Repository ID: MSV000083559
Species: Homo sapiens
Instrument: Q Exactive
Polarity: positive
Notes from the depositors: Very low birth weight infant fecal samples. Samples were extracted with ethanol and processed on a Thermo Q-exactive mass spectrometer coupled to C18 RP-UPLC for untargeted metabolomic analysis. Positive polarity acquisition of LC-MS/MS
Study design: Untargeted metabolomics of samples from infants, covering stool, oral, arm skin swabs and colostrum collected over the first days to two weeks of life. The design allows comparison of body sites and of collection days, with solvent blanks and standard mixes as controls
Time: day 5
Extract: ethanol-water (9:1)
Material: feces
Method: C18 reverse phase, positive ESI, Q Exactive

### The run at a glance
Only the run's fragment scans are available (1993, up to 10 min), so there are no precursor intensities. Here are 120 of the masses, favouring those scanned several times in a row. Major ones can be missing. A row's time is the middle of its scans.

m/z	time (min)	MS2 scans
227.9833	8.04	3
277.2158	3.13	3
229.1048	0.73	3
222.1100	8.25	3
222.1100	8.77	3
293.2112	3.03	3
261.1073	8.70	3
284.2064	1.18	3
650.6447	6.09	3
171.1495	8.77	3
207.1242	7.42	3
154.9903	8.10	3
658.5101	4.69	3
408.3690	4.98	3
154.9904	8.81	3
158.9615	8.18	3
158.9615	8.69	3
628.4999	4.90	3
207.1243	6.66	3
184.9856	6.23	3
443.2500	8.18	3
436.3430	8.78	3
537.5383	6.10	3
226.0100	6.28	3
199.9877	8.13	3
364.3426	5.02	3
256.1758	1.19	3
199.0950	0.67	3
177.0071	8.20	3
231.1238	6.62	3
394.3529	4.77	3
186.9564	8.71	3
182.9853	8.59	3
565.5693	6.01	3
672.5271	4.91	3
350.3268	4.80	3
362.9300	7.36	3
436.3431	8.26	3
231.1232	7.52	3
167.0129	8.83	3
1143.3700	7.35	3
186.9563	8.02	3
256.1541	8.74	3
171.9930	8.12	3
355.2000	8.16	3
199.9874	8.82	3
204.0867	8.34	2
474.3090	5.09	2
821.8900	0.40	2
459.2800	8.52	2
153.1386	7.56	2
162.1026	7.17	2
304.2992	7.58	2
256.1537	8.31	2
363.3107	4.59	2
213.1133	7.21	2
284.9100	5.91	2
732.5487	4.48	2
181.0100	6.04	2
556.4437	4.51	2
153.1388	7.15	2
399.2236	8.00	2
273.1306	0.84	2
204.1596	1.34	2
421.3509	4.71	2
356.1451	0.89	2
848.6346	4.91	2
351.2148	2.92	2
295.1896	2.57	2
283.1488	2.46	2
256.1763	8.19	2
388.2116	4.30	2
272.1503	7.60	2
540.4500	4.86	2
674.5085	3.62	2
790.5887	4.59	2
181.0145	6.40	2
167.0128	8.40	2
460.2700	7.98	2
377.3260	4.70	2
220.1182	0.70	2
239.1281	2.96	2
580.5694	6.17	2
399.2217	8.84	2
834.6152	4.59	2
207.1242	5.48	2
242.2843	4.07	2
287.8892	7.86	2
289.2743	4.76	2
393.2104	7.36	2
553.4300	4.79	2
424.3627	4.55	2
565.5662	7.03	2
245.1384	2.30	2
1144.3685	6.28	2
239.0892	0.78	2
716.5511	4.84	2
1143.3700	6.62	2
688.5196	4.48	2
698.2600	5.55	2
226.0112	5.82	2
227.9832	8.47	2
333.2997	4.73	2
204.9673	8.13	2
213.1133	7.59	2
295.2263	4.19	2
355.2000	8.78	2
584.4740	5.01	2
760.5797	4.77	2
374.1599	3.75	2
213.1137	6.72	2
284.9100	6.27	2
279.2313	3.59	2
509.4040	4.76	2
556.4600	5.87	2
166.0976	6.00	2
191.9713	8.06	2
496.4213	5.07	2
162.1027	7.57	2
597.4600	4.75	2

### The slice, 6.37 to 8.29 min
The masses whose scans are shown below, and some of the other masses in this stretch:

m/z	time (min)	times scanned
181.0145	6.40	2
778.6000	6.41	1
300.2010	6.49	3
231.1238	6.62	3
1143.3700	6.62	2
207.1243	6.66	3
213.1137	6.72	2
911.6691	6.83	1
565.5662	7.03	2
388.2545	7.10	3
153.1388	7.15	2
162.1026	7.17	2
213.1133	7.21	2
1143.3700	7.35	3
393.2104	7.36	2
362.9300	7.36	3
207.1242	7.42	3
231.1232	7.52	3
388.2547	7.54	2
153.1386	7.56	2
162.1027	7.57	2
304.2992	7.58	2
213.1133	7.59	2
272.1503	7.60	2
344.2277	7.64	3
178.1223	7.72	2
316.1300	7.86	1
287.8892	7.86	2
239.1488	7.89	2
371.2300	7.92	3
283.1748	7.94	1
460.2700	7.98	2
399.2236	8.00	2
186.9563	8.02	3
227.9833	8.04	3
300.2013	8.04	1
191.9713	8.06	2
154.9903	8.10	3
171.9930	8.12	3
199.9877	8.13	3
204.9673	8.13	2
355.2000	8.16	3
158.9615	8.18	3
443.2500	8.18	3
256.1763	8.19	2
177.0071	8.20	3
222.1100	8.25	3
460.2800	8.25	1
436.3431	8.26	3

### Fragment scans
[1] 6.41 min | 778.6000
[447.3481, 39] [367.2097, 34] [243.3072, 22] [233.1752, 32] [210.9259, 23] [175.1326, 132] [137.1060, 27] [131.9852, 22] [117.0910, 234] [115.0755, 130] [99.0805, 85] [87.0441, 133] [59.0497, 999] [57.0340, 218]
Fragments with one fitting formula: 87.0441 C4H7O2+, 59.0497 C3H7O+, 57.0340 C3H5O+. No confident formula. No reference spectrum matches.

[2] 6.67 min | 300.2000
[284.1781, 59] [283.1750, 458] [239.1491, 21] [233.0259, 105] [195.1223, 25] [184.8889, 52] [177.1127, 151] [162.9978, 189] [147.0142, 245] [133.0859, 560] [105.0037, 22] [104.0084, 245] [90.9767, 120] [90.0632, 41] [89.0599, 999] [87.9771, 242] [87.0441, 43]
Likely Hexaethylene glycol, OCCOCCOCCOCCOCCOCCO (C12H26O7, [M+NH4]+). Likely class: Organooxygen compounds.
Fragment ions: 87.0441 C4H7O2+; 89.0599 C4H9O2+ from *CCOCCO; 133.0859 C6H13O3+ from *CCOCCOCCO; 283.1750 C12H27O7+ (loss of NH3)
Structure candidates for C12H26O7 [M+NH4]+, most likely first: 71% Hexaethylene glycol, OCCOCCOCCOCCOCCOCCO; 29% not listed

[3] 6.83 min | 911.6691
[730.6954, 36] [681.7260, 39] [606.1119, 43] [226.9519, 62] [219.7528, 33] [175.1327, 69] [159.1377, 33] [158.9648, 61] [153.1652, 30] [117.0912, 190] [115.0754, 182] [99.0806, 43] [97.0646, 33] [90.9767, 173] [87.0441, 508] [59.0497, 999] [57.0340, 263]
Fragments with one fitting formula: 87.0441 C4H7O2+, 59.0497 C3H7O+, 57.0340 C3H5O+. No confident formula. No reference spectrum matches.

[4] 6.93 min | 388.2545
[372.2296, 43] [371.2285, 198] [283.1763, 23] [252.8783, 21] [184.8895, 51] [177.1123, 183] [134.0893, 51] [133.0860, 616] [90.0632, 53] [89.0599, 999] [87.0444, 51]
Likely Octaethylene glycol, OCCOCCOCCOCCOCCOCCOCCOCCO (C16H34O9, [M+NH4]+).
Fragment ions: 87.0444 C4H7O2+; 89.0599 C4H9O2+ from *CCOCCO; 133.0860 C6H13O3+ from *CCOCCOCCO; 177.1123 C8H17O4+ from *CCOCCOCCOCCO; 371.2285 C16H35O9+ (loss of NH3)
Structure candidates for C16H34O9 [M+NH4]+, most likely first: 90% Octaethylene glycol, OCCOCCOCCOCCOCCOCCOCCOCCO; 10% not listed

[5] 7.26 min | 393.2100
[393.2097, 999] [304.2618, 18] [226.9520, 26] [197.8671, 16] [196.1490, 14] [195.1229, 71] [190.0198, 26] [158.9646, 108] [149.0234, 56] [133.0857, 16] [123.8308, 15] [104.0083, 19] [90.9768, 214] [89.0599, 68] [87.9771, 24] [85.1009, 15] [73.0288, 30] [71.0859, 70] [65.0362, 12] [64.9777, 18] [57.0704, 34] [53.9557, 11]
The ion is C16H34NaO9+. Another ion of the same compound would help confirm this.

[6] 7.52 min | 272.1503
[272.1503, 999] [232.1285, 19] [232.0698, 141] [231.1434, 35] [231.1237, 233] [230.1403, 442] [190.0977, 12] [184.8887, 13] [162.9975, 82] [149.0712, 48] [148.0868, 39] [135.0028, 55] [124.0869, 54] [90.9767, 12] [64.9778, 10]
The ion is C14H18N5O+. Another ion of the same compound would help confirm this.
Fragment ions: 124.0869 C6H10N3+; 148.0868 C8H10N3+; 149.0712 C8H9N2O+; 230.1403 C12H16N5+ (loss of C2H2O); 231.1237 C12H15N4O+ (loss of C2H3N); 272.1503 precursor

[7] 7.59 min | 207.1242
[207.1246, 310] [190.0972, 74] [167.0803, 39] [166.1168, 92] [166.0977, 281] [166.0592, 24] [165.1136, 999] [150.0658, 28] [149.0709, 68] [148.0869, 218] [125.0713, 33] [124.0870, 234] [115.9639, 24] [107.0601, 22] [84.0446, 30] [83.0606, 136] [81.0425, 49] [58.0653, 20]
Ion C10H15N4O+, likely [M+H]+ of C10H14N4O; structure open.
Fragment ions: 83.0606 C4H7N2+; 124.0870 C6H10N3+ (loss of C4H5NO); 148.0869 C8H10N3+ (loss of C2H5NO); 149.0709 C8H9N2O+ (loss of C2H6N2); 165.1136 C8H13N4+ (loss of C2H2O); 166.0977 C8H12N3O+ (loss of C2H3N); 190.0972 C10H12N3O+ (loss of NH3); 207.1246 precursor

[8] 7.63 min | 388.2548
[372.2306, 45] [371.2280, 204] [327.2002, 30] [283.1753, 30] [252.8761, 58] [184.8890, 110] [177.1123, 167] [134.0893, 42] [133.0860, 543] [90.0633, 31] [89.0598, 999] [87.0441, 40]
Best structure, with high confidence: Octaethylene glycol, OCCOCCOCCOCCOCCOCCOCCOCCO (C16H34O9, [M+NH4]+).
Fragment ions: 89.0598 C4H9O2+ from *CCOCCO; 133.0860 C6H13O3+ from *CCOCCOCCO; 177.1123 C8H17O4+ from *CCOCCOCCOCCO; 371.2280 C16H35O9+ (loss of NH3)
Structure candidates for C16H34O9 [M+NH4]+, most likely first: 91% Octaethylene glycol, OCCOCCOCCOCCOCCOCCOCCOCCO; 9% not listed

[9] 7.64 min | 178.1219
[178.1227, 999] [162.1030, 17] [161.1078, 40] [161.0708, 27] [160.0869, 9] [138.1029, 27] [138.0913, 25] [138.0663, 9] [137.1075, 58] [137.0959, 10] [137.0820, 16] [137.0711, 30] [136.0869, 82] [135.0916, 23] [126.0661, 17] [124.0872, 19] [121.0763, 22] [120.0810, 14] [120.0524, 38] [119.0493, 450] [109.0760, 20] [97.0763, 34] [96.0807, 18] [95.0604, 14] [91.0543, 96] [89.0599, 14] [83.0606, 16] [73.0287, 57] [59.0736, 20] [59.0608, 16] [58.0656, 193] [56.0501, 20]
The ion is C11H16NO+.
Fragment ions: 56.0501 C3H6N+; 58.0656 C3H8N+; 91.0543 C7H7+ (loss of C4H9NO); 119.0493 C8H7O+ (loss of C3H9N); 138.0913 C8H12NO+ (loss of C3H4); 178.1227 precursor
Structure candidates for C11H16NO [M]+, most likely first: 8% (2-formylphenyl)methyl-trimethylazanium, C[N+](C)(C)Cc1ccccc1C=O; 5% (3-formylphenyl)methyl-trimethylazanium, C[N+](C)(C)Cc1cccc(C=O)c1; 87% not listed

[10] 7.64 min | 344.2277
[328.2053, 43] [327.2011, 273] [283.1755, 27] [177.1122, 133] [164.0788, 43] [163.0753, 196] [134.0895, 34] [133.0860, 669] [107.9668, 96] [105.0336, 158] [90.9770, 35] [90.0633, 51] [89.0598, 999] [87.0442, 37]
Best structure, with high confidence: heptaethylene glycol, OCCOCCOCCOCCOCCOCCOCCO (C14H30O8, [M+NH4]+).
Fragment ions: 89.0598 C4H9O2+ from *CCOCCO; 105.0336 C7H5O+; 133.0860 C6H13O3+ from *CCOCCOCCO; 163.0753 C10H11O2+; 177.1122 C8H17O4+ from *CCOCCOCCOCCO; 327.2011 C14H31O8+ (loss of NH3)
Structure candidates for C14H30O8 [M+NH4]+, most likely first: 94% heptaethylene glycol, OCCOCCOCCOCCOCCOCCOCCO; 6% not listed

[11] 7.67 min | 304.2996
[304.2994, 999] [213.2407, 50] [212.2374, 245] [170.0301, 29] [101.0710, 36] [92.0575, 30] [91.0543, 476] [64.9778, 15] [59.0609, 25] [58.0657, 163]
Benzododecinium, CCCCCCCCCCCC[N+](C)(C)Cc1ccccc1 or a close isomer (C21H38N, [M]+). Likely class: Benzene and substituted derivatives.
Fragment ions: 58.0657 C3H8N+; 91.0543 C7H7+; 212.2374 C14H30N+ (loss of C7H8); 304.2994 precursor

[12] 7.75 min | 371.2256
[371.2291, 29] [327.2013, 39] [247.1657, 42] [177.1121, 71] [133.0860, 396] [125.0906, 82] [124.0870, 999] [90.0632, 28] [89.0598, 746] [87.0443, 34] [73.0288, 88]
The ion is C16H35O9+. Likely class: Organooxygen compounds.
Fragment ions: 73.0288 C3H5O2+; 89.0598 C4H9O2+; 133.0860 C6H13O3+; 177.1121 C8H17O4+; 371.2291 precursor

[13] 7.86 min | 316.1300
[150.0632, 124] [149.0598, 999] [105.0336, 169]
Tentative formulas, best first: C16H18N3O4+, score 0.37. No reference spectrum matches.

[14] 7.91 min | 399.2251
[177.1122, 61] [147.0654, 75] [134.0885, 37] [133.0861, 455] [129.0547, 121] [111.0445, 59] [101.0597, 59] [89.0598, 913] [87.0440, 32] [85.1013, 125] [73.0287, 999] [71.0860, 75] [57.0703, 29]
Ion C17H35O10+, likely [M+H]+ of C17H34O10; structure open.
Fragment ions: 71.0860 C5H11+; 73.0287 C3H5O2+; 85.1013 C6H13+; 89.0598 C4H9O2+; 101.0597 C5H9O2+; 111.0445 C6H7O2+; 129.0547 C6H9O3+; 133.0861 C6H13O3+; 147.0654 C6H11O4+; 177.1122 C8H17O4+
Structure candidates for C17H34O10 [M+H]+, most likely first: 17% O=COCCOCCOCCOCCOCCOCCOCCOCCO (in silico); 15% O=C(O)CCOCCOCCOCCOCCOCCOCCOCCO; 68% not listed

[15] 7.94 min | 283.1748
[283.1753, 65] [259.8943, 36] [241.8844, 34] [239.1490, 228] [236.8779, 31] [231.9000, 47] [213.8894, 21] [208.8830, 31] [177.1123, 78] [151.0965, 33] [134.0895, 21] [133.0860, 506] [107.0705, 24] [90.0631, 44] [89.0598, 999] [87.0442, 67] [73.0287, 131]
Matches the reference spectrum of Hexaethylene glycol. Formula C12H26O7, ion [M+H]+, structure OCCOCCOCCOCCOCCOCCO.
Fragment ions: 87.0442 C4H7O2+; 89.0598 C4H9O2+ from *CCOCCO; 133.0860 C6H13O3+ from *CCOCCOCCO; 151.0965 C6H15O4+ from *OCCOCCOCCO; 177.1123 C8H17O4+ from *CCOCCOCCOCCO; 239.1490 C10H23O6+ (loss of C2H4O); 283.1753 precursor

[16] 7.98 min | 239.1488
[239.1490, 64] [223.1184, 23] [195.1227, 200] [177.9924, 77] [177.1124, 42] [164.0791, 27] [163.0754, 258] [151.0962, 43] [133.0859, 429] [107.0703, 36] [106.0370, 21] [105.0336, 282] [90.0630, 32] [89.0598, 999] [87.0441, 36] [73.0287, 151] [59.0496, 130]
The ion is C10H23O6+. Possibly formed in the source.
Fragment ions: 59.0496 C3H7O+; 73.0287 C3H5O2+; 89.0598 C4H9O2+; 105.0336 C7H5O+; 133.0859 C6H13O3+; 151.0962 C6H15O4+ (loss of C4H8O2); 177.1124 C8H17O4+ (loss of C2H6O2); 195.1227 C8H19O5+ (loss of C2H4O); 239.1490 precursor

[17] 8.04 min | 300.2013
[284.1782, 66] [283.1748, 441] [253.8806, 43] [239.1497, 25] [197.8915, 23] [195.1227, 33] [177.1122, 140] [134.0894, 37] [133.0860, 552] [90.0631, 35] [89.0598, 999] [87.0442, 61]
Best structure, with high confidence: Hexaethylene glycol, OCCOCCOCCOCCOCCOCCO (C12H26O7, [M+NH4]+).
Fragment ions: 87.0442 C4H7O2+; 89.0598 C4H9O2+ from *CCOCCO; 133.0860 C6H13O3+ from *CCOCCOCCO; 283.1748 C12H27O7+ (loss of NH3)
Structure candidates for C12H26O7 [M+NH4]+, most likely first: 94% Hexaethylene glycol, OCCOCCOCCOCCOCCOCCO; 6% not listed

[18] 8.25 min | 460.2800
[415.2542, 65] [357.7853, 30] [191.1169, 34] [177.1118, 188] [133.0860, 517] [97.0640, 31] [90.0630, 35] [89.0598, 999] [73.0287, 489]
Fragments with one fitting formula: 89.0598 C4H9O2+, 73.0287 C3H5O2+. Possible markers: 89.0598 (polyethylene glycol unit). Tentative formulas, best first: C25H38N3O5+, score 0.24. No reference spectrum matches.

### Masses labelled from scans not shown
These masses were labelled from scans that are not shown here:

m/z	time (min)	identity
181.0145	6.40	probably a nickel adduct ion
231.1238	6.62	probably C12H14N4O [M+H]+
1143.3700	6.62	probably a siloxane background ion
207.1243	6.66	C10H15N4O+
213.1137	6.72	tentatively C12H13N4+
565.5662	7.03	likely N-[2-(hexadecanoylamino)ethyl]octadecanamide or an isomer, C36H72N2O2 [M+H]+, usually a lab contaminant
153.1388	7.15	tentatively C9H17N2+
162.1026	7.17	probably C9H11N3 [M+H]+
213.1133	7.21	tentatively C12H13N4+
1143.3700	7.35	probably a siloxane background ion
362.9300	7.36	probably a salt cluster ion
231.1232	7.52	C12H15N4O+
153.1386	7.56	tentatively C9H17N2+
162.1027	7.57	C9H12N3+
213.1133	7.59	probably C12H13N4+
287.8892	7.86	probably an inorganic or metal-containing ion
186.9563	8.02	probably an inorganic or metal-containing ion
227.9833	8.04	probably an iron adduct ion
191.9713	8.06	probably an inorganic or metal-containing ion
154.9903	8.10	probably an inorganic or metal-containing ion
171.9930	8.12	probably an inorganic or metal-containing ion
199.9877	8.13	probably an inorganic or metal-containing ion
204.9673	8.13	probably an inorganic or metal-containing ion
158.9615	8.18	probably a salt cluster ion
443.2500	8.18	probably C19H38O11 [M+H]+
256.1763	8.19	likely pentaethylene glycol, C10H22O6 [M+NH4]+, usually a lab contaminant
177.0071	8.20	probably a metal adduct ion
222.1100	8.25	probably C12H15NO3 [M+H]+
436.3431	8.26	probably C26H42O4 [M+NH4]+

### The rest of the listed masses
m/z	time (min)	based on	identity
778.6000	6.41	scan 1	no label
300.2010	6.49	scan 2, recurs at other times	likely Hexaethylene glycol, C12H26O7 [M+NH4]+, usually a lab contaminant (perhaps background, or a peak's tail)
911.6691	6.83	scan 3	no label
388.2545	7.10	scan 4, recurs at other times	likely Octaethylene glycol, C16H34O9 [M+NH4]+, usually a lab contaminant (perhaps background, or a peak's tail)
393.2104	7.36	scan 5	probably C16H34NaO9+
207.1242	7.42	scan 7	probably C10H14N4O [M+H]+
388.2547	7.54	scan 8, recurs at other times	Octaethylene glycol, C16H34O9 [M+NH4]+, usually a lab contaminant (perhaps background, or a peak's tail)
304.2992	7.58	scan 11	Benzododecinium or an isomer, C21H38N [M]+, usually a lab contaminant
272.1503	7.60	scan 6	probably C14H18N5O+
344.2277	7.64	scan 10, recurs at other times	heptaethylene glycol, C14H30O8 [M+NH4]+, usually a lab contaminant (perhaps background, or a peak's tail)
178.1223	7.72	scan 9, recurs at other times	C11H16NO+ (perhaps background, or a peak's tail)
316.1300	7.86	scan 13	no label
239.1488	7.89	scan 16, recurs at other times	C10H23O6+ (perhaps background, or a peak's tail)
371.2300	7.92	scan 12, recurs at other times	C16H35O9+ (perhaps background, or a peak's tail)
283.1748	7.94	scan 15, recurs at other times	putatively Hexaethylene glycol, C12H26O7 [M+H]+, usually a lab contaminant (perhaps background, or a peak's tail)
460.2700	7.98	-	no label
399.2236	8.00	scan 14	probably C17H34O10 [M+H]+
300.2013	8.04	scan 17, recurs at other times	Hexaethylene glycol, C12H26O7 [M+NH4]+, usually a lab contaminant (perhaps background, or a peak's tail)
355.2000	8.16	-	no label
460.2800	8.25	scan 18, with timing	probably [M+NH4]+ of the molecule that gives 443.2500 (C19H38O11)

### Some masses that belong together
- At 8.18 min, 2 masses probably come from one molecule, C19H38O11: 443.2500 [M+H]+ and 460.2800 [M+NH4]+.